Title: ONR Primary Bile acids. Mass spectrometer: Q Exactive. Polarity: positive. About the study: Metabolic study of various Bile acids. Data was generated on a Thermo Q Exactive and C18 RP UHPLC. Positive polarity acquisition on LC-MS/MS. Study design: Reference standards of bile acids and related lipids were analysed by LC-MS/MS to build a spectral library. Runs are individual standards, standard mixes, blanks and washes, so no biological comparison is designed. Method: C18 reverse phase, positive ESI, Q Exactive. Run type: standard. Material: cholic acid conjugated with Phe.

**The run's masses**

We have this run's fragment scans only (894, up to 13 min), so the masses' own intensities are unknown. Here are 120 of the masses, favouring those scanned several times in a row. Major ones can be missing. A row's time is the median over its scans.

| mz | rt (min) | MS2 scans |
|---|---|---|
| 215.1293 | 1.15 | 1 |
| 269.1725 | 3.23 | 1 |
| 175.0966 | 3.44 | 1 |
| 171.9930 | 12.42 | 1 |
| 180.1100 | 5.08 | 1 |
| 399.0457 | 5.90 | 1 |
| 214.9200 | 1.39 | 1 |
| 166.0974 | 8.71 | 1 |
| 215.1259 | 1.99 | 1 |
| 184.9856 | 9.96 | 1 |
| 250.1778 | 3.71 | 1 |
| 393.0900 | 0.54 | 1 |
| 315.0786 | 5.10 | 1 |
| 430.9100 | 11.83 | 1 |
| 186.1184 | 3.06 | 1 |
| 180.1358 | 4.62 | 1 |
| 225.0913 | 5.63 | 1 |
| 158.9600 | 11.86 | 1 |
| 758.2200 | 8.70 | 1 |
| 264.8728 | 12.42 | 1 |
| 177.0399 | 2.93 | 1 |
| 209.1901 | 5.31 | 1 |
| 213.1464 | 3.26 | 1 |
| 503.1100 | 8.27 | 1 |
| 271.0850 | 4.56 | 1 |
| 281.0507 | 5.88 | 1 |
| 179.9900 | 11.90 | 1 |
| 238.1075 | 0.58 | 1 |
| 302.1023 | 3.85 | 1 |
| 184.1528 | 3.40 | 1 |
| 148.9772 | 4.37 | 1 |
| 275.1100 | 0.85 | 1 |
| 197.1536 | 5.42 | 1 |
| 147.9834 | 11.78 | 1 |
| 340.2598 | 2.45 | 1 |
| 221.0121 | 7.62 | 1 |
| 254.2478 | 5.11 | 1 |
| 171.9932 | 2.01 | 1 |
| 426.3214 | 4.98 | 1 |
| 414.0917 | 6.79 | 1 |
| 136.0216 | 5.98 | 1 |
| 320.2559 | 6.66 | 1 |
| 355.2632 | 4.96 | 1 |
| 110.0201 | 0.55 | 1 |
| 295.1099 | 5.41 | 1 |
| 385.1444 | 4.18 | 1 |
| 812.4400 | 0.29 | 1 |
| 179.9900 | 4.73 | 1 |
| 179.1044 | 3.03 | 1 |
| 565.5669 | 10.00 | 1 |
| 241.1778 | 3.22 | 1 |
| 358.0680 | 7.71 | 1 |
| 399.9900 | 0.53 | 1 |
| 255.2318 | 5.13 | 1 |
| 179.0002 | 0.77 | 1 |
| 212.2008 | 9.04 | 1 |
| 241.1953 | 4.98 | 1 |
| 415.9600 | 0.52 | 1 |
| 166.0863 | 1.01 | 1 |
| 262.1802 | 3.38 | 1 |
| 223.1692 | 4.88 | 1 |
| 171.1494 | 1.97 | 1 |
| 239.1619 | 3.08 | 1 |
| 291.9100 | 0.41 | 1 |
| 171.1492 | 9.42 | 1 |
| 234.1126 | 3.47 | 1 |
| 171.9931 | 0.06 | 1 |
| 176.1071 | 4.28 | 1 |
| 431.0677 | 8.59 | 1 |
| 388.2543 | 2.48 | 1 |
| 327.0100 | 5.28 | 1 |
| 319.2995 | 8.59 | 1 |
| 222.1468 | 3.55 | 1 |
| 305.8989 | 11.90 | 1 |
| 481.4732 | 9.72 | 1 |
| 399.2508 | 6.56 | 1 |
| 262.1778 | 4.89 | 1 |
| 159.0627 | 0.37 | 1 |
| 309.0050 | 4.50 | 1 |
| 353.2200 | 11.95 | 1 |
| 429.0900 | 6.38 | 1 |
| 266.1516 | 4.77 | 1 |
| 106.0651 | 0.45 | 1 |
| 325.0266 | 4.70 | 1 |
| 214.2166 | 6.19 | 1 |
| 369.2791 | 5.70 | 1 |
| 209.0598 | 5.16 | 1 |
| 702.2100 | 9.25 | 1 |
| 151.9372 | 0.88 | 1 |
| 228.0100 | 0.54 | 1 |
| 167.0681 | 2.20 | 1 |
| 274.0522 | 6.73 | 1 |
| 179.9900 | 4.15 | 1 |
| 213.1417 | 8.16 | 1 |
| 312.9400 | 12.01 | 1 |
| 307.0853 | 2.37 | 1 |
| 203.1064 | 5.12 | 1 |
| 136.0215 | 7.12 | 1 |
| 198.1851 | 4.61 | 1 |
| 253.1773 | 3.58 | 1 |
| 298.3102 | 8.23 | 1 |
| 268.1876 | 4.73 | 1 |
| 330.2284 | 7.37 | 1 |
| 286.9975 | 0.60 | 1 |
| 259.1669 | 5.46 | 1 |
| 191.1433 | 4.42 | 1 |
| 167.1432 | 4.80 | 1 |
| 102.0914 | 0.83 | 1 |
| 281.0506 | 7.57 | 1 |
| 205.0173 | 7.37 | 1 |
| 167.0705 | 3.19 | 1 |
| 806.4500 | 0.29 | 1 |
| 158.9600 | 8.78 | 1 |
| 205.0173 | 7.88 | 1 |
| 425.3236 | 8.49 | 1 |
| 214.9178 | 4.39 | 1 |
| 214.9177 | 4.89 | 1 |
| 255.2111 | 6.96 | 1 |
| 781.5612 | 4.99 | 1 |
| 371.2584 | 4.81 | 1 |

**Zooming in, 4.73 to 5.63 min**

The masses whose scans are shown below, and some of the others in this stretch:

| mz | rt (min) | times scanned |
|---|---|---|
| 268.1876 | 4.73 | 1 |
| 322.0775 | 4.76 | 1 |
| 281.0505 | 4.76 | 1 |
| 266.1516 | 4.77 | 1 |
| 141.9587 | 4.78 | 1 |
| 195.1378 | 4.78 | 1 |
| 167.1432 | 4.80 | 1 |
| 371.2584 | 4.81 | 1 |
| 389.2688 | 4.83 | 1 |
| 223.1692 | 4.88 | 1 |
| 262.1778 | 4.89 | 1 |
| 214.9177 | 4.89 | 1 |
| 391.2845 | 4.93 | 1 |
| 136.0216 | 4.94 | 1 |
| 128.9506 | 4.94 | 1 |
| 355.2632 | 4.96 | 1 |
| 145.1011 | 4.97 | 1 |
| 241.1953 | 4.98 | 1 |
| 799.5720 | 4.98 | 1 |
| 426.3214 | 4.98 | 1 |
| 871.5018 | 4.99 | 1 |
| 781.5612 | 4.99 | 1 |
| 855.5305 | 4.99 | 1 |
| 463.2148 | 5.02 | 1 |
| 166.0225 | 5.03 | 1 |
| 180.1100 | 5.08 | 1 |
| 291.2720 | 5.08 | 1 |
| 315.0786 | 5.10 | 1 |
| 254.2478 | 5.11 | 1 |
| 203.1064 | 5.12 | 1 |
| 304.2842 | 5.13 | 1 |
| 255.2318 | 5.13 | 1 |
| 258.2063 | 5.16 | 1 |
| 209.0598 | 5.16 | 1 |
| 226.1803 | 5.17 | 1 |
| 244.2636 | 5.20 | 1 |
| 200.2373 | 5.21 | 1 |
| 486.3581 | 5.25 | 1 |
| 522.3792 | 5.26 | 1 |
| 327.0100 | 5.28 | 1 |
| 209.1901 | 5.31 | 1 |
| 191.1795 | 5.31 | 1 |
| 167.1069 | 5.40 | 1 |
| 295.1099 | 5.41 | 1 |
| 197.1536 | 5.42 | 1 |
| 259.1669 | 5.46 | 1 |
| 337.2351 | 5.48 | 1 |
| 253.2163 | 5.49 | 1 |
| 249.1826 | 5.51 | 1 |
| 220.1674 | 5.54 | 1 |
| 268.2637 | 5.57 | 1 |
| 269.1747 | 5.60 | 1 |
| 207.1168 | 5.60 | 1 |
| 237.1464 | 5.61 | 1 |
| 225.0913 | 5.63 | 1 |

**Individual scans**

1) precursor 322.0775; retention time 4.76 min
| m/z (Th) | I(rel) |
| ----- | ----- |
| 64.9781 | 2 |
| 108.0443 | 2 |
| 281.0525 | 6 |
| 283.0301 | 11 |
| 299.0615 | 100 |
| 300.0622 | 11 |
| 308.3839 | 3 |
Likely siloxane background ion. Confidence 0.95.

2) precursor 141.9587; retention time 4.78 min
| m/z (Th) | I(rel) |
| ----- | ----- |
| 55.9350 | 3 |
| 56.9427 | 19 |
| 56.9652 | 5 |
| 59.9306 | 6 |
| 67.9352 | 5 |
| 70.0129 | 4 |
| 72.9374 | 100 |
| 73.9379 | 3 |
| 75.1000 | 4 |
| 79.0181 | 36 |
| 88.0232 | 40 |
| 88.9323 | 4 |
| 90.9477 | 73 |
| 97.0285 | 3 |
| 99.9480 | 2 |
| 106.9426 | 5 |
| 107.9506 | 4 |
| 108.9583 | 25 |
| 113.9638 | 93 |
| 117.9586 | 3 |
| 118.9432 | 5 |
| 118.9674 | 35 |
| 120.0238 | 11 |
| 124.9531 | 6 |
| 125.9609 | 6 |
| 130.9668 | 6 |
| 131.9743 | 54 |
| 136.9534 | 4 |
Likely inorganic or metal-containing ion. Confidence 0.80.

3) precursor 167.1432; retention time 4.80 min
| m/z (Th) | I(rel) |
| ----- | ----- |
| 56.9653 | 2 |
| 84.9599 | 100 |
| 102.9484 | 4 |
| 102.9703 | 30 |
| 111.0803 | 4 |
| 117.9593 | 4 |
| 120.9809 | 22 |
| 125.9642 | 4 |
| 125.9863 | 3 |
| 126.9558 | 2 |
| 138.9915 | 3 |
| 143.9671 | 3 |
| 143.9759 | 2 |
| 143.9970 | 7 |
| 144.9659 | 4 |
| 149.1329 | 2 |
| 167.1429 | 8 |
Best ion formula, uncertain: C11H19O+. This spectrum alone may not be enough to confirm it. Much of the strong signal is not assigned to this ion.

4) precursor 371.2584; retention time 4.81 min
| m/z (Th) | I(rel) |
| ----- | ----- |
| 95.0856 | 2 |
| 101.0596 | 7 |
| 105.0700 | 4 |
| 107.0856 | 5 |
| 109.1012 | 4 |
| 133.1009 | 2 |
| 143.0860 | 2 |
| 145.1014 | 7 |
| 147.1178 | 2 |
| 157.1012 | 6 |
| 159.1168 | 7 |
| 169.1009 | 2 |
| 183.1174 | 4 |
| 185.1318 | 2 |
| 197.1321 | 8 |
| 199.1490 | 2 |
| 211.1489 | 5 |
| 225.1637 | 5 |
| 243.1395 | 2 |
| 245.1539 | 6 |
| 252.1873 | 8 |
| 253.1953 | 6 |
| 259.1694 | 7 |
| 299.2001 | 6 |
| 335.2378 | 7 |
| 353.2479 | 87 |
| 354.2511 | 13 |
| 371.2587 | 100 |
The ion is C24H35O3+. Confidence 1.00. Likely class: Steroids and steroid derivatives.
Fragment ions: 371.2587 precursor; 353.2479 C24H33O2+ (loss of H2O); 335.2378 C24H31O+ (loss of 2 H2O); 299.2001 C20H27O2+ (loss of C4H8O); 259.1694 C17H23O2+; 253.1953 C19H25+; 245.1539 C16H21O2+; 225.1637 C17H21+; 211.1489 C16H19+; 197.1321 C15H17+; 183.1174 C14H15+; 159.1168 C12H15+; 157.1012 C12H13+; 145.1014 C11H13+; 109.1012 C8H13+; 107.0856 C8H11+; 105.0700 C8H9+; 101.0596 C5H9O2+

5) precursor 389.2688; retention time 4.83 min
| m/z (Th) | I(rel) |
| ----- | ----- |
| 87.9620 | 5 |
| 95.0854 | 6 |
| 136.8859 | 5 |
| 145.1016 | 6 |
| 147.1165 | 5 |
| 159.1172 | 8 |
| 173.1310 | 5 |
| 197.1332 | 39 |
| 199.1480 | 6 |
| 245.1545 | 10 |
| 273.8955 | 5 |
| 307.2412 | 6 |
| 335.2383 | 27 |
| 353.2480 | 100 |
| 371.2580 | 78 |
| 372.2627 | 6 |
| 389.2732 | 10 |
Level 3: related to the [M+H-H2O]+ ion of 12-Ketolithocholic acid, CC(CCC(=O)O)C1CCC2C3CCC4CC(O)CCC4(C)C3CC(=O)C12C, with +O (+15.9949 Da). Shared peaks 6, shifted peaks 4. That gives C24H37O4+. The formula is firmer than the structure.
Fragment ions: 389.2732 precursor; 371.2580 C24H35O3+ (loss of H2O); 353.2480 C24H33O2+ (loss of 2 H2O); 335.2383 C24H31O+ (loss of 3 H2O); 245.1545 C16H21O2+; 199.1480 C15H19+; 159.1172 C12H15+; 147.1165 C11H15+; 145.1016 C11H13+; 95.0854 C7H11+

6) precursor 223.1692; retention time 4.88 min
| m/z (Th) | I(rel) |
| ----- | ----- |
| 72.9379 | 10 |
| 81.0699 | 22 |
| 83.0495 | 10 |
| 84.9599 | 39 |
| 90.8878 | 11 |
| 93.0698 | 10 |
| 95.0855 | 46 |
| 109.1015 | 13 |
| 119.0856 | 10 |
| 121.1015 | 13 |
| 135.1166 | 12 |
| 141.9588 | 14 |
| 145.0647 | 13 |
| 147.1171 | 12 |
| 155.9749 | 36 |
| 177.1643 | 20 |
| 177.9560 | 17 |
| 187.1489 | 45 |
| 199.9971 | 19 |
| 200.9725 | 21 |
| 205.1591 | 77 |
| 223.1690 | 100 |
The ion is C14H23O2+. Confidence 0.99.
Fragment ions: 223.1690 precursor; 205.1591 C14H21O+ (loss of H2O); 187.1489 C14H19+ (loss of 2 H2O); 177.1643 C13H21+ (loss of CH2O2); 147.1171 C11H15+ (loss of C3H8O2); 135.1166 C10H15+ (loss of C4H8O2); 121.1015 C9H13+; 119.0856 C9H11+; 109.1015 C8H13+; 95.0855 C7H11+; 93.0698 C7H9+; 83.0495 C5H7O+; 81.0699 C6H9+
Structure candidates for C14H22O2 [M+H]+, most likely first: 2-ethenyl-2,9,10-trimethyl-1-oxaspiro[4.5]decan-6-one, C=CC1(C)CCC2(O1)C(=O)CCC(C)C2C (0.09); 7,7-dimethyl-11-oxatricyclo[7.2.2.01,5]tridecan-10-one, CC1(C)CC2CCC3(CCCC3C1)OC2=O (0.05); R-cucujolide V, CC1CCCC=CCC=CCCCC(=O)O1 (0.05); none of these (0.81)

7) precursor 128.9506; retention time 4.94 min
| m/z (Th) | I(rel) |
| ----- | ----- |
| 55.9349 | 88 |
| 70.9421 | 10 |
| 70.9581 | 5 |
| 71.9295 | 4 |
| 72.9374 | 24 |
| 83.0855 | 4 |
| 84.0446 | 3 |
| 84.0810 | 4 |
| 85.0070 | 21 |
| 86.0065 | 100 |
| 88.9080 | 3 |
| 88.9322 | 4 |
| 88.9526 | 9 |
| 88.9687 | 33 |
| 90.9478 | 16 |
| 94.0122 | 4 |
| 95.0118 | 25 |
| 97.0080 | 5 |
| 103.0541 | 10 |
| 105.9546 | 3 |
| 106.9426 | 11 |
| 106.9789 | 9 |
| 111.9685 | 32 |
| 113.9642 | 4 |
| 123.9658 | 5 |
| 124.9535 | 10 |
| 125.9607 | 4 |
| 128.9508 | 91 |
Likely inorganic or metal-containing ion. Confidence 0.80.

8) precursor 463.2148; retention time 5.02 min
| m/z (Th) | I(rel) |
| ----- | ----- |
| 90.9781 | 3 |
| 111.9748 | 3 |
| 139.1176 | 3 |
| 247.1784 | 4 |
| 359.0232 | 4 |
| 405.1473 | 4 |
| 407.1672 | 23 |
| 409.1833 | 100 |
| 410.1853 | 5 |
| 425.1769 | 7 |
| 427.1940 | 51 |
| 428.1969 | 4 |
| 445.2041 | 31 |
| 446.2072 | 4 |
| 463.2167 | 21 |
Mass differences fit H2O to 445.2041, 2 H2O to 427.1940, 3 H2O to 409.1833.

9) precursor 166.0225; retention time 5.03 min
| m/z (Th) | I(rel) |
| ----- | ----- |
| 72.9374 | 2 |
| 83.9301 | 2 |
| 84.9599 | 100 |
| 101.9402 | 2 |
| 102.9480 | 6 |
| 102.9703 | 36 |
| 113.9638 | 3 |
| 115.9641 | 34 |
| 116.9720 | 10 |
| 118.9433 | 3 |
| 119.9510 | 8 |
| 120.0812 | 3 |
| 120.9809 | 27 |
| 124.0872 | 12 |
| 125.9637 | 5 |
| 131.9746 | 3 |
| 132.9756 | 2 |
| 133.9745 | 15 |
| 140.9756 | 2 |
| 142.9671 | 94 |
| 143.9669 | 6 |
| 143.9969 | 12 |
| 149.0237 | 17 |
Likely inorganic or metal-containing ion. Confidence 0.65.

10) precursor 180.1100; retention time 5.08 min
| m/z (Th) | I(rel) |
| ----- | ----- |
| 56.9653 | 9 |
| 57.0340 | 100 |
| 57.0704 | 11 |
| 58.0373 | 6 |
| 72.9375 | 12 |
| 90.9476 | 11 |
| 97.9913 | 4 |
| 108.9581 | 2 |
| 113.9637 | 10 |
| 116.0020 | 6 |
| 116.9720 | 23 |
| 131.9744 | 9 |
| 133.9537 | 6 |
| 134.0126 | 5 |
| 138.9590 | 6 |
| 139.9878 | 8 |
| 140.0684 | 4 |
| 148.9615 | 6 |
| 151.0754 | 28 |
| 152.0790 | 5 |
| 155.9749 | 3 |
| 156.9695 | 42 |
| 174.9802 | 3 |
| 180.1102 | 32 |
Best ion formula, uncertain: C11H15O2+. The selected precursor is its M+1 isotope peak. Confidence 0.68.

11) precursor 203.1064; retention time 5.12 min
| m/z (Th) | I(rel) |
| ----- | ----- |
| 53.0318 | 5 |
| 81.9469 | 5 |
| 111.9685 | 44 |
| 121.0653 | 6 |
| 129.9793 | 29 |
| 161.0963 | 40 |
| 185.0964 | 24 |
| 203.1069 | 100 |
The ion is C13H15O2+.

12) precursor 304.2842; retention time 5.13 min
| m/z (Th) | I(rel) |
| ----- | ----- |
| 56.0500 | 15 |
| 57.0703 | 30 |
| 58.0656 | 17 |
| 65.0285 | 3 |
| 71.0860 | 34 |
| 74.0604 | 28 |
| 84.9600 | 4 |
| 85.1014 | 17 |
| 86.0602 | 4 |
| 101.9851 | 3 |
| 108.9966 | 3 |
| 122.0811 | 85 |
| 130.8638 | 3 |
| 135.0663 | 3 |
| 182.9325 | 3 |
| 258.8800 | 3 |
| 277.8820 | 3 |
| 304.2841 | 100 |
Ion C17H38NO3+, likely [M+H]+ of C17H37NO3; structure open. Confidence 0.79.
Fragment ions: 304.2841 precursor; 122.0811 C4H12NO3+; 86.0602 C4H8NO+; 85.1014 C6H13+; 74.0604 C3H8NO+; 71.0860 C5H11+; 58.0656 C3H8N+; 57.0703 C4H9+; 56.0500 C3H6N+
Structure candidates for C17H37NO3 [M+H]+, most likely first: N,N-bis(2-hydroxyethyl)tridecan-1-amine oxide, CCCCCCCCCCCCC[N+]([O-])(CCO)CCO (0.51); CCCCCCCCCCCC(C)[N+]([O-])(CCO)CCO (in silico) (0.03); none of these (0.46)

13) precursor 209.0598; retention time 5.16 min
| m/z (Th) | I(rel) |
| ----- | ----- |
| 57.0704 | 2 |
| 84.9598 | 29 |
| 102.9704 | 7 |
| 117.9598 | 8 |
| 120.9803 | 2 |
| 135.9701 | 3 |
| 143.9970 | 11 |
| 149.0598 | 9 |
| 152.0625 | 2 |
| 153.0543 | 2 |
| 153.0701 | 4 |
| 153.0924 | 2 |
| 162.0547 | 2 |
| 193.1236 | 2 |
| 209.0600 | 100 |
Likely calcium adduct ion: CaC8H13N2O2+. Confidence 0.55.

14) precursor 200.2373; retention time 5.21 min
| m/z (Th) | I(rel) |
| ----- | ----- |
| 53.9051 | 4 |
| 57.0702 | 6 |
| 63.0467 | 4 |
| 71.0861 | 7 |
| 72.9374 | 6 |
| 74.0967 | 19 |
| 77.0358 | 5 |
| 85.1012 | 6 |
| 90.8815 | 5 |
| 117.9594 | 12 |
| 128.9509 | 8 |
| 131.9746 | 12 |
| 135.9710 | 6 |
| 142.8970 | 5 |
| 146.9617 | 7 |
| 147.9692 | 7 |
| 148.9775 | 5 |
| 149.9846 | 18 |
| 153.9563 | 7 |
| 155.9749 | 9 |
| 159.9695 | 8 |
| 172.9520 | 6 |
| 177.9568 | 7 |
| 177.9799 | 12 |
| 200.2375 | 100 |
The ion is C13H30N+.

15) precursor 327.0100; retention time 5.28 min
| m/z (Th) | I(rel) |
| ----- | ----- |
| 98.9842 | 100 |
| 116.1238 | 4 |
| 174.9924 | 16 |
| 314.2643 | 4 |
Best ion formula, uncertain: C9H19Cl3O4P+. Confidence 0.67. Likely class: Organic phosphoric acids and derivatives.
Structure candidates for C9H18Cl3O4P [M+H]+, most likely first: Tris(1-chloro-2-propyl)phosphate, CC(CCl)OP(=O)(OC(C)CCl)OC(C)CCl (0.10); Tris(2-chloropropyl) phosphate, CC(Cl)COP(=O)(OCC(C)Cl)OCC(C)Cl (0.04); none of these (0.86)

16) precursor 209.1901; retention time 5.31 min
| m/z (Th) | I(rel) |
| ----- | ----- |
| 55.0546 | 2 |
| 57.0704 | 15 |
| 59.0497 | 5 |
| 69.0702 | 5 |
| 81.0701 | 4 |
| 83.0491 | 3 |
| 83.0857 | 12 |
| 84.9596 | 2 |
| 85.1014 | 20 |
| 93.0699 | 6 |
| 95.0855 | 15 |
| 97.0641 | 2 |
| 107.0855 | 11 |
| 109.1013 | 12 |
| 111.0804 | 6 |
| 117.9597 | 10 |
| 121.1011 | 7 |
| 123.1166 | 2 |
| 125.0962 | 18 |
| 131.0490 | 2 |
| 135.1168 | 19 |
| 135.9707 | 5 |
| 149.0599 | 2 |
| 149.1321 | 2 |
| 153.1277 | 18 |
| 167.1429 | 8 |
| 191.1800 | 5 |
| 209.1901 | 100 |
The ion is C14H25O+. Confidence 1.00.
Fragment ions: 209.1901 precursor; 191.1800 C14H23+ (loss of H2O); 167.1429 C11H19O+ (loss of C3H6); 153.1277 C10H17O+ (loss of C4H8); 149.1321 C11H17+ (loss of C3H8O); 135.1168 C10H15+ (loss of C4H10O); 125.0962 C8H13O+ (loss of C6H12); 123.1166 C9H15+ (loss of C5H10O); 121.1011 C9H13+ (loss of C5H12O); 111.0804 C7H11O+ (loss of C7H14); 109.1013 C8H13+; 107.0855 C8H11+; 97.0641 C6H9O+; 95.0855 C7H11+; 93.0699 C7H9+; 85.1014 C6H13+; 83.0857 C6H11+; 83.0491 C5H7O+; 81.0701 C6H9+; 69.0702 C5H9+; 59.0497 C3H7O+; 57.0704 C4H9+; 55.0546 C4H7+

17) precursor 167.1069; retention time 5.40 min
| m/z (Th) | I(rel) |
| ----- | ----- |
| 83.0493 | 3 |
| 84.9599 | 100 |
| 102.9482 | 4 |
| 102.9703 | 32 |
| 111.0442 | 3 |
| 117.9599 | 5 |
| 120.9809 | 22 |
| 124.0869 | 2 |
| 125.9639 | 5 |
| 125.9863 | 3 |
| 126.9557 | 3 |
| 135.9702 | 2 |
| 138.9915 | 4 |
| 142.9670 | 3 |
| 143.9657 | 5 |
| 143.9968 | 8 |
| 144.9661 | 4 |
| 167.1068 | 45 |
Best ion formula, uncertain: C10H15O2+. Much of the strong signal is not assigned to this ion.

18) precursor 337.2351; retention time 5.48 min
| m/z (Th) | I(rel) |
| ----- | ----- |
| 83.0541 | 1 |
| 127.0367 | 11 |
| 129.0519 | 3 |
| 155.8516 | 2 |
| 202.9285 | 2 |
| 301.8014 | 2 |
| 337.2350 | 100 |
Ion C18H34NaO4+, likely [M+Na]+ of C18H34O4; structure open. Confidence 0.70.
Fragment ions: 337.2350 precursor; 129.0519 C4H10NaO3+; 127.0367 C4H8NaO3+

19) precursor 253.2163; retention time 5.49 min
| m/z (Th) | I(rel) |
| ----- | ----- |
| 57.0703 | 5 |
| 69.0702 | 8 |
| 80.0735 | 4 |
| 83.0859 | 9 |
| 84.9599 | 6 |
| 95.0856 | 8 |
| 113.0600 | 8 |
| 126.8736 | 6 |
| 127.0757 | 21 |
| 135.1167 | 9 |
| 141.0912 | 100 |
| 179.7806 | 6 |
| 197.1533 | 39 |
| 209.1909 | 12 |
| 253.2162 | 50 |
The ion is C16H29O2+. Confidence 0.99.
Fragment ions: 253.2162 precursor; 209.1909 C14H25O+ (loss of C2H4O); 197.1533 C12H21O2+ (loss of C4H8); 141.0912 C8H13O2+; 135.1167 C10H15+; 127.0757 C7H11O2+; 113.0600 C6H9O2+; 95.0856 C7H11+; 83.0859 C6H11+; 69.0702 C5H9+; 57.0703 C4H9+

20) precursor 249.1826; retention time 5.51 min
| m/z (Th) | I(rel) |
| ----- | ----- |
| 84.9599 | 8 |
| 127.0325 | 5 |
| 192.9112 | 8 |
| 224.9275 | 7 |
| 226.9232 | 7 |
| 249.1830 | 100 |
The ion is C14H26NaO2+. Another ion of the same compound would help confirm this.

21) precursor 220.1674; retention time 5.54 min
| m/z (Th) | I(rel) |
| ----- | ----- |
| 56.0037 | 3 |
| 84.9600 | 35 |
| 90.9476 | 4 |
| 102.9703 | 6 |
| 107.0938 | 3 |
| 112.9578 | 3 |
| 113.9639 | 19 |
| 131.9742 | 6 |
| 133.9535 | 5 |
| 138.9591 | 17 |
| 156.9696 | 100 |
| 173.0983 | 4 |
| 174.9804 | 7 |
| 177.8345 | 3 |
The ion is C12H23NNaO+. Another ion of the same compound would help confirm this. Much of the strong signal is not assigned to this ion.

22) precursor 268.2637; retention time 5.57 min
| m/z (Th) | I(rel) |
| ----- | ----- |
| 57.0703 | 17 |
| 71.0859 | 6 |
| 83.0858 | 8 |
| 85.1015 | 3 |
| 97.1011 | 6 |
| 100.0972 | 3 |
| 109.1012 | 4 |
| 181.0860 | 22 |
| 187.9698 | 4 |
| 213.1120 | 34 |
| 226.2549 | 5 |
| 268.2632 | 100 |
The ion is C17H34NO+. A better scan would help confirm this.

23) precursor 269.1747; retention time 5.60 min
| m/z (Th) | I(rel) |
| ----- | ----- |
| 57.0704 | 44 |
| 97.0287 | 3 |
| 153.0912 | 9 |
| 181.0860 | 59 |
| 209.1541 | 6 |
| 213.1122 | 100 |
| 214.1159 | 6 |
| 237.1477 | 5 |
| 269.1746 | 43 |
Ion C15H25O4+, likely [M+H]+ of C15H24O4; structure open. Confidence 0.98.
Fragment ions: 269.1746 precursor; 237.1477 C14H21O3+ (loss of CH4O); 213.1122 C11H17O4+ (loss of C4H8); 209.1541 C13H21O2+ (loss of C2H4O2); 181.0860 C10H13O3+ (loss of C5H12O); 153.0912 C9H13O2+; 57.0704 C4H9+

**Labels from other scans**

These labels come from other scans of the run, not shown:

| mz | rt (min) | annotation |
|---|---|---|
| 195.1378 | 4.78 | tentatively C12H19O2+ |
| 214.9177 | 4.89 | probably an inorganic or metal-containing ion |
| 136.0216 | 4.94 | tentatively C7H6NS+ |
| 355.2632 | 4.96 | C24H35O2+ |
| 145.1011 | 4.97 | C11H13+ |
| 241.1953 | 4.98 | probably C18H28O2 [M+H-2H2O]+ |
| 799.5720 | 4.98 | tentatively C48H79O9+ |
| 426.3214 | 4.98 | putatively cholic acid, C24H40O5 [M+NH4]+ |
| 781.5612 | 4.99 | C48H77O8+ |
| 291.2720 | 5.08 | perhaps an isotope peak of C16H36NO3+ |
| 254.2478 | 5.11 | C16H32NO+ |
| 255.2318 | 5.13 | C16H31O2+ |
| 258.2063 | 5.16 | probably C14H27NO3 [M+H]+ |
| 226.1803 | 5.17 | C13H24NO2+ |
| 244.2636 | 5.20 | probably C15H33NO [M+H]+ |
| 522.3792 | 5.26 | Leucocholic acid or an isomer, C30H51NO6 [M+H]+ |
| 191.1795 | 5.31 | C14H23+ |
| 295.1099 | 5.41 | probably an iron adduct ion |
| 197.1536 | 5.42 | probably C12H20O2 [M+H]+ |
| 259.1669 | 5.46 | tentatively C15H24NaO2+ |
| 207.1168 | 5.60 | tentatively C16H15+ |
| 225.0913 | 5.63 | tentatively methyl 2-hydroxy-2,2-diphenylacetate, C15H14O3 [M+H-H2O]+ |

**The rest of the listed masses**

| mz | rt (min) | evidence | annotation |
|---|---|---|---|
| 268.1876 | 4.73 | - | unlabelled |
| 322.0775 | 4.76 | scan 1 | probably a siloxane background ion |
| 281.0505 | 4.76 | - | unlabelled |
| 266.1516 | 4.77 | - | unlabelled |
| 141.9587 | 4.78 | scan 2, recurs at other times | probably an inorganic or metal-containing ion (perhaps background, or a peak's tail) |
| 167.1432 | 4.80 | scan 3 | tentatively C11H19O+ (the spectrum may be mixed) |
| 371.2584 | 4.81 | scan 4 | C24H35O3+ |
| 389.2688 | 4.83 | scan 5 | C24H37O4+ |
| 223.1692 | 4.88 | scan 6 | C14H23O2+ |
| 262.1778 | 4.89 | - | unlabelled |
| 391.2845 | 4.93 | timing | probably [M+H-H2O]+ of the molecule that gives 426.3214 (putatively cholic acid) |
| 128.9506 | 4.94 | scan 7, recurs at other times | probably an inorganic or metal-containing ion (perhaps background, or a peak's tail) |
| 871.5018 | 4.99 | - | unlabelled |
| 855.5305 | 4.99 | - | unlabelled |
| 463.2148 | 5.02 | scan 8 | unlabelled |
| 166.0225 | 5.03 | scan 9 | probably an inorganic or metal-containing ion |
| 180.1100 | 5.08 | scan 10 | perhaps an isotope peak of C11H15O2+ |
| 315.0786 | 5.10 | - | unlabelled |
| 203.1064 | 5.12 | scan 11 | probably C13H15O2+ |
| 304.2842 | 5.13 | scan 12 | probably C17H37NO3 [M+H]+ |
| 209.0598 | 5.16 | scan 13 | probably a calcium adduct ion |
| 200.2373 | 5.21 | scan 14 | probably C13H30N+ |
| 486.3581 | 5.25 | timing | probably [M+H-2H2O]+ of the molecule that gives 522.3792 (Leucocholic acid or an isomer) |
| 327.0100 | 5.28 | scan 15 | tentatively C9H19Cl3O4P+ |
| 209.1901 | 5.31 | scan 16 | C14H25O+ |
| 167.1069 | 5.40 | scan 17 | tentatively C10H15O2+ (the spectrum may be mixed) |
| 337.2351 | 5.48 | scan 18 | probably C18H34O4 [M+Na]+ |
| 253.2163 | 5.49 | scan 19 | C16H29O2+ |
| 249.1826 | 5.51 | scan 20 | probably C14H26NaO2+ |
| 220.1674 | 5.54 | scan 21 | probably C12H23NNaO+ (the spectrum may be mixed) |
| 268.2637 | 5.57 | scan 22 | probably C17H34NO+ |
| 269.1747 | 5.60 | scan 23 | probably C15H24O4 [M+H]+ |
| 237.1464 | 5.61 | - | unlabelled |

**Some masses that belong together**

- At 4.98 min, 2 masses probably come from one molecule, putatively cholic acid (C24H40O5): 426.3214 [M+NH4]+ and 391.2845 [M+H-H2O]+.
- At 5.26 min, 2 masses probably come from one molecule, Leucocholic acid or an isomer (C30H51NO6): 522.3792 [M+H]+ and 486.3581 [M+H-2H2O]+.